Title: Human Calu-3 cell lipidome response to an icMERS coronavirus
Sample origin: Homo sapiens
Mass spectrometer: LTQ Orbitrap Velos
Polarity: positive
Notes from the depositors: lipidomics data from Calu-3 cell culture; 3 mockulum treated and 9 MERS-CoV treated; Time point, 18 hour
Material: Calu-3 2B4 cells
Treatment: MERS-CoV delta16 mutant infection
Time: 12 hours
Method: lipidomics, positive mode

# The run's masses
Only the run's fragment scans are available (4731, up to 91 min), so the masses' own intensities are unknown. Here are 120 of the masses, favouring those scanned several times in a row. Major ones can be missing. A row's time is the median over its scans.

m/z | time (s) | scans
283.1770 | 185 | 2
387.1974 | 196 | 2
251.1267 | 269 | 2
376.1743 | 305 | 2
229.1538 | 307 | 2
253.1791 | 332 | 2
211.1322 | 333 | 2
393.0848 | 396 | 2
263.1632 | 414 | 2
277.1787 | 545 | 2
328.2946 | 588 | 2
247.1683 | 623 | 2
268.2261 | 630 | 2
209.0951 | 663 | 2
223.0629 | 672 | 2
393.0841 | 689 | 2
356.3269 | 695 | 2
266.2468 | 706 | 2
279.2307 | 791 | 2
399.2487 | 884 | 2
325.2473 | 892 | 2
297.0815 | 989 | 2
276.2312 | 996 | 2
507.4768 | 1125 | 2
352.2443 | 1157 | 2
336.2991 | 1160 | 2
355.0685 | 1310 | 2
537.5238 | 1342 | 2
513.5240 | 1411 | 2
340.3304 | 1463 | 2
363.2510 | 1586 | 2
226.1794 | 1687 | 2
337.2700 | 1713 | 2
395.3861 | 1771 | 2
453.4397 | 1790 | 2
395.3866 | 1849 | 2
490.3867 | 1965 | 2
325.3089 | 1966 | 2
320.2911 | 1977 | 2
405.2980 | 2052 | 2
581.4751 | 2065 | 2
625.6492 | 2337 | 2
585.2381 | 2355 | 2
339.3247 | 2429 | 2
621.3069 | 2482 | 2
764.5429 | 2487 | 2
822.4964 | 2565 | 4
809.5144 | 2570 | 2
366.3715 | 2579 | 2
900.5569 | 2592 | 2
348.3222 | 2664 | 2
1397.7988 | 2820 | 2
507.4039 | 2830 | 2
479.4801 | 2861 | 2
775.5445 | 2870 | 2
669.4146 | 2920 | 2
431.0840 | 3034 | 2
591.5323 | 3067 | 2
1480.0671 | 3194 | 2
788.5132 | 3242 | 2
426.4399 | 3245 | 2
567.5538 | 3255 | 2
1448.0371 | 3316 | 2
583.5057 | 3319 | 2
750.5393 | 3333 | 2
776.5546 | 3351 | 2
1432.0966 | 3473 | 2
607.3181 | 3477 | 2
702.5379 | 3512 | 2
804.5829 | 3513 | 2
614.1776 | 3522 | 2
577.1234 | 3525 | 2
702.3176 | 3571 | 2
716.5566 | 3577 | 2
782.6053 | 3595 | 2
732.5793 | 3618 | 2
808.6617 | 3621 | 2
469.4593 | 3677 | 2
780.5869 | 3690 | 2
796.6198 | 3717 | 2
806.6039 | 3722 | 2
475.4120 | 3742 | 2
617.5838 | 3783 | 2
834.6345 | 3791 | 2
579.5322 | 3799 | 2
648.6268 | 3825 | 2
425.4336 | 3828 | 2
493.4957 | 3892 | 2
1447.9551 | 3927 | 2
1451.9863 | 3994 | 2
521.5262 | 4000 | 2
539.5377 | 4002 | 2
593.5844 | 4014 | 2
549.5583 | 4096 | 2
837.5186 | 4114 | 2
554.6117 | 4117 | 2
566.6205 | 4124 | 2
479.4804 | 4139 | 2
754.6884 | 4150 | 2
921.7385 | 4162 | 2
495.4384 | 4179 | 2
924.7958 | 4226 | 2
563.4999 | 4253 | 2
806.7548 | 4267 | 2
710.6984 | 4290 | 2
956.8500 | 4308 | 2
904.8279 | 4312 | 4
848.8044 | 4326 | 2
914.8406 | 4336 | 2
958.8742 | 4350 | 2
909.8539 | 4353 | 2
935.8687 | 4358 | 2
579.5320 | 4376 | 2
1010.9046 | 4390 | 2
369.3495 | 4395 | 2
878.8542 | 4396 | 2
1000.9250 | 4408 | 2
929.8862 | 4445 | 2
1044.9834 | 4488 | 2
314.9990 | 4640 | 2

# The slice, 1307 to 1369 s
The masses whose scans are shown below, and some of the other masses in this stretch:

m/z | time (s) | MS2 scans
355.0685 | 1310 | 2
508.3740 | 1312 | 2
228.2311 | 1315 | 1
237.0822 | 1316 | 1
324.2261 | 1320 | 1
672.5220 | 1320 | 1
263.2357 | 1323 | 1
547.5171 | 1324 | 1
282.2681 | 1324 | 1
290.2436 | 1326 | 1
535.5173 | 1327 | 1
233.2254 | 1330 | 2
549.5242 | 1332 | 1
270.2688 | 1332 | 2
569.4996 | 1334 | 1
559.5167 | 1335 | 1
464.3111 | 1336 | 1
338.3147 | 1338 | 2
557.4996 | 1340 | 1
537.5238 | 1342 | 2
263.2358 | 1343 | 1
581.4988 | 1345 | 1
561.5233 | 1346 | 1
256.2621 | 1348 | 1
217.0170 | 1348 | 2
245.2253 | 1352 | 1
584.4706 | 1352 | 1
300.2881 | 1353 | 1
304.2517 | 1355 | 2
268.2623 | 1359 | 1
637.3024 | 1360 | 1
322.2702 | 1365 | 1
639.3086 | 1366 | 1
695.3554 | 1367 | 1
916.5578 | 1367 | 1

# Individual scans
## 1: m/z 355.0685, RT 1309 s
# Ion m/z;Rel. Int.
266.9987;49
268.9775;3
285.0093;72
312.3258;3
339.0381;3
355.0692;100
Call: Reads as siloxane background ion. Confidence 0.95.

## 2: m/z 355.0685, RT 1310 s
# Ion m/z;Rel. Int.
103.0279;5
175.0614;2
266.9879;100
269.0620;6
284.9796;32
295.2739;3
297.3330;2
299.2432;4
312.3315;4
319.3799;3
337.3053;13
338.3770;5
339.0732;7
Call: Reads as siloxane background ion. This scan alone may not settle the call. Confidence 0.93.

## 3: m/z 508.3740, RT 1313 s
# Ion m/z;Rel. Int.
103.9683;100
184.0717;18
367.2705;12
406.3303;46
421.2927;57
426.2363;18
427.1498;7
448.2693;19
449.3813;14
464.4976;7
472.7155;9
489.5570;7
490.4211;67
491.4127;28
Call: Ion formula probably C26H55NO6P+.

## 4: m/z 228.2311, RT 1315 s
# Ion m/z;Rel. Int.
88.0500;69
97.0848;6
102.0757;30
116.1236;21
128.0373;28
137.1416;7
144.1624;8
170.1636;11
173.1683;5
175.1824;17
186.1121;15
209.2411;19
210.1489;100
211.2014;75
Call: Ion formula probably C14H30NO+. Much of the strong signal is not assigned to this ion.

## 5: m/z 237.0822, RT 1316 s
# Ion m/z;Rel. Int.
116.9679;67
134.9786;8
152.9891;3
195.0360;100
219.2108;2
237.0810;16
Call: Reads as inorganic or metal-containing ion. Confidence 0.93.

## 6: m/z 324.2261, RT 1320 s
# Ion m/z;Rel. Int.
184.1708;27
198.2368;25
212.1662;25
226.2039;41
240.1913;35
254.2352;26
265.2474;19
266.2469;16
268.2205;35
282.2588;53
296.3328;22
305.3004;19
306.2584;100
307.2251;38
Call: No formula scored well. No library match.

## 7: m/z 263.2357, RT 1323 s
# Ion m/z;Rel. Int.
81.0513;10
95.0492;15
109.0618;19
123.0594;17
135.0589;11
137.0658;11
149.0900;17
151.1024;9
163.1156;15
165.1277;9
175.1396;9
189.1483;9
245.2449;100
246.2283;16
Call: Ion formula C18H31O+; adduct and structure open. This scan alone may not settle the call. Much of the strong signal is not assigned to this ion.

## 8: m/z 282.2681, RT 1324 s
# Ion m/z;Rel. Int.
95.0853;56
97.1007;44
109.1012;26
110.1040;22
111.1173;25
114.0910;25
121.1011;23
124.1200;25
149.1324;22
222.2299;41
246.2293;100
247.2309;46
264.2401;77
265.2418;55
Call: Precursor loses NH3 to 265.2418. No formula scored well. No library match.

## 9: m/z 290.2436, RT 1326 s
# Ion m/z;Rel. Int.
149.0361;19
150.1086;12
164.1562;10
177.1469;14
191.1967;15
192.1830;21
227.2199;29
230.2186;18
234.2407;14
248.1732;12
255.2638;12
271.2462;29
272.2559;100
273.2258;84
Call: Ion formula C17H33NNaO+; adduct and structure open. This ion alone may not settle the call. Much of the strong signal is not assigned to this ion.

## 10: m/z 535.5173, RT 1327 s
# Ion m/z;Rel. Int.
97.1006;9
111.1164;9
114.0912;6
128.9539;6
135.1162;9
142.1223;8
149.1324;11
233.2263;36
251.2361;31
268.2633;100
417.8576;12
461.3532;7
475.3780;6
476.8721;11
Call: Ion formula probably C34H67N2O2+. Confidence 0.81.
Fragment ions: m/z 268.2633 C17H34NO+ | m/z 251.2361 C17H31O+ | m/z 233.2263 C17H29+ | m/z 149.1324 C11H17+ | m/z 142.1223 C8H16NO+ | m/z 135.1162 C10H15+ | m/z 114.0912 C6H12NO+ | m/z 111.1164 C8H15+ | m/z 97.1006 C7H13+

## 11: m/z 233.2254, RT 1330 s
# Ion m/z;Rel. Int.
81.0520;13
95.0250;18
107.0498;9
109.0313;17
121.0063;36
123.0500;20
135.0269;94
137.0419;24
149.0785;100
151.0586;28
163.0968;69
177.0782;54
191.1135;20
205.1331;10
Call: Ion formula C17H29+; adduct and structure open. This scan alone may not settle the call. Much of the strong signal is not assigned to this ion.

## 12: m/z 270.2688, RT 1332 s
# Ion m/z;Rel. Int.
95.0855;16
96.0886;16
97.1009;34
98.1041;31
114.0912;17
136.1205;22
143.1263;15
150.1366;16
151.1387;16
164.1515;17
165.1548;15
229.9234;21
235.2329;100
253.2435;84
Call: Precursor loses NH3 to 253.2435, H2O + NH3 to 235.2329. No formula scored well. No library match.

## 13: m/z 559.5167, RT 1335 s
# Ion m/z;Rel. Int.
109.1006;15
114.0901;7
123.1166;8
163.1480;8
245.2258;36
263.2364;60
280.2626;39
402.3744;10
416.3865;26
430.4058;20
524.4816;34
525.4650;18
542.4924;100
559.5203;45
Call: Ion formula probably C36H67N2O2+. Confidence 0.86.
Fragment ions: m/z 559.5203 C36H67N2O2+ (precursor) | m/z 542.4924 C36H64NO2+ | m/z 524.4816 C36H62NO+ | m/z 430.4058 C29H52NO+ | m/z 402.3744 C27H48NO+ | m/z 280.2626 C18H34NO+ | m/z 263.2364 C18H31O+ | m/z 245.2258 C18H29+ | m/z 163.1480 C12H19+ | m/z 123.1166 C9H15+ | m/z 109.1006 C8H13+

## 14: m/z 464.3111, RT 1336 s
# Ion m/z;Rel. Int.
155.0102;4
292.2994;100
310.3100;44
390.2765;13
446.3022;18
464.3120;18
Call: [M+H]+ of LPE O-18:2, C23H46NO6P. Confidence 0.95.
Fragment ions: m/z 464.3120 C23H47NO6P+ (precursor) | m/z 446.3022 C23H45NO5P+ | m/z 390.2765 C20H41NO4P+ | m/z 310.3100 C20H40NO+ | m/z 292.2994 C20H38N+ | m/z 155.0102 C3H8O5P+

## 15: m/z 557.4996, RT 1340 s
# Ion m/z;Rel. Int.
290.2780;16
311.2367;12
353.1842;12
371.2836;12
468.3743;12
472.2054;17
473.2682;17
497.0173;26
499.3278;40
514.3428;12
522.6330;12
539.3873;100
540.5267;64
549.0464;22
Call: Ion formula C34H66N2NaO2+; adduct and structure open. This ion alone may not settle the call. Much of the strong signal is not assigned to this ion.

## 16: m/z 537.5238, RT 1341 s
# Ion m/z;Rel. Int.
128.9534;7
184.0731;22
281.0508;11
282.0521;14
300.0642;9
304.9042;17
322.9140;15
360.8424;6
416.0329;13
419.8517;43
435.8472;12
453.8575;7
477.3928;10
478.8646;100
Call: Ion formula probably C34H67N2O2+. The selected precursor is its M+2 isotope peak.

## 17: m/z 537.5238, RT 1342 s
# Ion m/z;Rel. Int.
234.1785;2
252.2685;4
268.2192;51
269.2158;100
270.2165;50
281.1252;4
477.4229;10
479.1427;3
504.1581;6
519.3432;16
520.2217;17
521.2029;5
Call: Ion formula probably C34H67N2O2+. The selected precursor is its M+2 isotope peak.

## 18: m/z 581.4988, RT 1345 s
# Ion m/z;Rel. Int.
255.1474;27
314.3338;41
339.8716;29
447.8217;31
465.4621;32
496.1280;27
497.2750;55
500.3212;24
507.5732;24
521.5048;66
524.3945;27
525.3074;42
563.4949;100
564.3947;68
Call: Ion formula probably C36H66N2NaO2+. This ion alone may not settle the call.

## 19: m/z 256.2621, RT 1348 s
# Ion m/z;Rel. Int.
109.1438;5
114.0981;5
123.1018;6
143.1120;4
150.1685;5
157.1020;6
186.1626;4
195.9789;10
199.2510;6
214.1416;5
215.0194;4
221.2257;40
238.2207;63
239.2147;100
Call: Ion formula probably C16H34NO+. Much of the strong signal is not assigned to this ion.

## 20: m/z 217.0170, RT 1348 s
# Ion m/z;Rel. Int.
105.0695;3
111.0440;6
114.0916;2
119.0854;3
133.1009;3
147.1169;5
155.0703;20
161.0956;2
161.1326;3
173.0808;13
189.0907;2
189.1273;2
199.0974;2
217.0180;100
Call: By mass alone: 111.0440 C6H7O2+. No formula scored well. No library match.

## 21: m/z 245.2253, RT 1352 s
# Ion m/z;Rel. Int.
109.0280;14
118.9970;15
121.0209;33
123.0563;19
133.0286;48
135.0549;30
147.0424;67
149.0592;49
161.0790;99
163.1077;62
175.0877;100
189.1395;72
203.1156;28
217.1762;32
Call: Ion formula C18H29+; adduct and structure open. This scan alone may not settle the call. Much of the strong signal is not assigned to this ion.

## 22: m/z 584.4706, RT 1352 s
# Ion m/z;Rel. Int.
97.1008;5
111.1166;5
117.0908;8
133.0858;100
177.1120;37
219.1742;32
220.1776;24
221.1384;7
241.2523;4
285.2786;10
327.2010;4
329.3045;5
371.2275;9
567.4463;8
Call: Likely formula C30H62O9 ([M+NH4]+, ion C30H66NO9+). Confidence 0.82.
Fragment ions: m/z 567.4463 C30H63O9+ | m/z 371.2275 C16H35O9+ | m/z 285.2786 C18H37O2+ | m/z 241.2523 C16H33O+ | m/z 221.1384 C10H21O5+ | m/z 219.1742 C15H23O+ | m/z 177.1120 C8H17O4+ | m/z 133.0858 C6H13O3+ | m/z 117.0908 C6H13O2+ | m/z 111.1166 C8H15+ | m/z 97.1008 C7H13+
Candidates for C30H62O9 [M+NH4]+, with the chance of each: CCCCCCCCCCCCCCOCCOCCOCCOCCOCCOCCOCCOCCO, p=0.50 | other, p=0.50

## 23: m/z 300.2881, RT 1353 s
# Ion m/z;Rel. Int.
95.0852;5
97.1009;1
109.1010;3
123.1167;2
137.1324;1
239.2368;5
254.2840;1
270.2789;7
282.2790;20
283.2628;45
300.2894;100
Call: [M+H]+ of C18H37NO2; probably Palmitoylethanolamide, CCCCCCCCCCCCCCCC(=O)NCCO or a near isomer. Confidence 0.74.
Fragment ions: m/z 300.2894 C18H38NO2+ (precursor) | m/z 283.2628 C18H35O2+ | m/z 282.2790 C18H36NO+ | m/z 270.2789 C17H36NO+ | m/z 239.2368 C16H31O+ | m/z 123.1167 C9H15+ | m/z 109.1010 C8H13+ | m/z 95.0852 C7H11+

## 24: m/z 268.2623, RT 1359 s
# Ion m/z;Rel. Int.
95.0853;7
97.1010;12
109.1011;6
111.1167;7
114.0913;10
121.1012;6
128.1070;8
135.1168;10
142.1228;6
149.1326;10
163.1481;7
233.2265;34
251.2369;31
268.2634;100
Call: A weak lead: FA 17:1 amide, C17H33NO, [M+H]+. Confidence 0.58.
Fragment ions: m/z 268.2634 C17H34NO+ (precursor) | m/z 251.2369 C17H31O+ | m/z 233.2265 C17H29+ | m/z 142.1228 C8H16NO+ | m/z 135.1168 C10H15+ | m/z 128.1070 C7H14NO+ | m/z 121.1012 C9H13+ | m/z 114.0913 C6H12NO+ | m/z 111.1167 C8H15+ | m/z 109.1011 C8H13+ | m/z 97.1010 C7H13+ | m/z 95.0853 C7H11+

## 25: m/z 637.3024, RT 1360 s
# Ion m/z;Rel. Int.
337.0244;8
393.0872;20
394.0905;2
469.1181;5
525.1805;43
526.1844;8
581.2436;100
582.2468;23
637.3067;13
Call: Ion formula probably C33H51O8P2+. Confidence 0.58.
Fragment ions: m/z 637.3067 C33H51O8P2+ (precursor) | m/z 581.2436 C29H43O8P2+ | m/z 525.1805 C25H35O8P2+ | m/z 469.1181 C21H27O8P2+ | m/z 393.0872 C15H23O8P2+
Candidates for C33H50O8P2 [M+H]+, with the chance of each: CC(C)(C)c1ccc(OP2(=O)OCC3(CO2)COP(=O)(Oc2ccc(C(C)(C)C)cc2C(C)(C)C)OC3)c(C(C)(C)C)c1, p=0.29 | other, p=0.71

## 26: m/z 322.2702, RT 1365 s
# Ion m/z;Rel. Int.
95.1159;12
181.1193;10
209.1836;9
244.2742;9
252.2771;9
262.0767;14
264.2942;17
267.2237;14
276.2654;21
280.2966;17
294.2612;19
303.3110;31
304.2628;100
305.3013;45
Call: Ion formula C18H37NNaO2+; adduct and structure open. This ion alone may not settle the call.

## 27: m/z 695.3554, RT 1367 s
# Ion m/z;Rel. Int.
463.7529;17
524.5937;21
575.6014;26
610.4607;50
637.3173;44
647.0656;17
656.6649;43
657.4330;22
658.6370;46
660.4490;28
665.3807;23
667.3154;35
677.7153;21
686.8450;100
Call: Ion formula probably C35H57N2O8P2+. This ion alone may not settle the call. Much of the strong signal is not assigned to this ion.

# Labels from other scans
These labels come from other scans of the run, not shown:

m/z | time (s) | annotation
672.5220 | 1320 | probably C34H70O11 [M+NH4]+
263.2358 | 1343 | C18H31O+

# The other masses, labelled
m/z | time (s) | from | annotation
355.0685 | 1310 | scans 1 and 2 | probably a siloxane background ion
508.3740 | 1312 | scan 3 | tentatively C26H55NO6P+
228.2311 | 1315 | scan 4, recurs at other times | tentatively C14H30NO+ (the spectrum may be mixed) (perhaps background, or a peak's tail)
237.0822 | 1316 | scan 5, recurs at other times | probably an inorganic or metal-containing ion (perhaps background, or a peak's tail)
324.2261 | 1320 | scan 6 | not assigned
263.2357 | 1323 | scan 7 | probably C18H31O+ (the spectrum may be mixed)
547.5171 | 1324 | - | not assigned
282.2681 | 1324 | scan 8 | not assigned
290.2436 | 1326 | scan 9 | probably C17H33NNaO+ (the spectrum may be mixed)
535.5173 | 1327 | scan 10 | tentatively C34H67N2O2+
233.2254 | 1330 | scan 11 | probably C17H29+ (the spectrum may be mixed)
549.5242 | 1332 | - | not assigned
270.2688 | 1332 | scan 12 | not assigned
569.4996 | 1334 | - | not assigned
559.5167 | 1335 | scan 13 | tentatively C36H67N2O2+
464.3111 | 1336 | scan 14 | LPE O-18:2, C23H46NO6P [M+H]+
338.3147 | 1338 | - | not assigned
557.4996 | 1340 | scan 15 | probably C34H66N2NaO2+ (the spectrum may be mixed)
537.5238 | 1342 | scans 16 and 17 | perhaps an isotope peak of C34H67N2O2+
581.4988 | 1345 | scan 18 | tentatively C36H66N2NaO2+
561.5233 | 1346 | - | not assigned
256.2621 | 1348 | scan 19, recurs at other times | tentatively C16H34NO+ (the spectrum may be mixed) (perhaps background, or a peak's tail)
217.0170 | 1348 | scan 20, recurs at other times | not assigned (perhaps background, or a peak's tail)
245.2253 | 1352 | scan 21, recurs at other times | probably C18H29+ (the spectrum may be mixed) (perhaps background, or a peak's tail)
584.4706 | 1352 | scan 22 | probably C30H62O9 [M+NH4]+
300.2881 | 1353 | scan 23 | likely Palmitoylethanolamide or an isomer, C18H37NO2 [M+H]+
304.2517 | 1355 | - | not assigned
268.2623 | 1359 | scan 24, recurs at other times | tentatively FA 17:1 amide, C17H33NO [M+H]+, usually a lab contaminant (perhaps background, or a peak's tail)
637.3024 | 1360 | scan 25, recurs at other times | tentatively C33H51O8P2+ (perhaps background, or a peak's tail)
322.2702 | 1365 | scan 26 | probably C18H37NNaO2+
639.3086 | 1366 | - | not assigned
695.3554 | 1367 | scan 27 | tentatively C35H57N2O8P2+ (the spectrum may be mixed)
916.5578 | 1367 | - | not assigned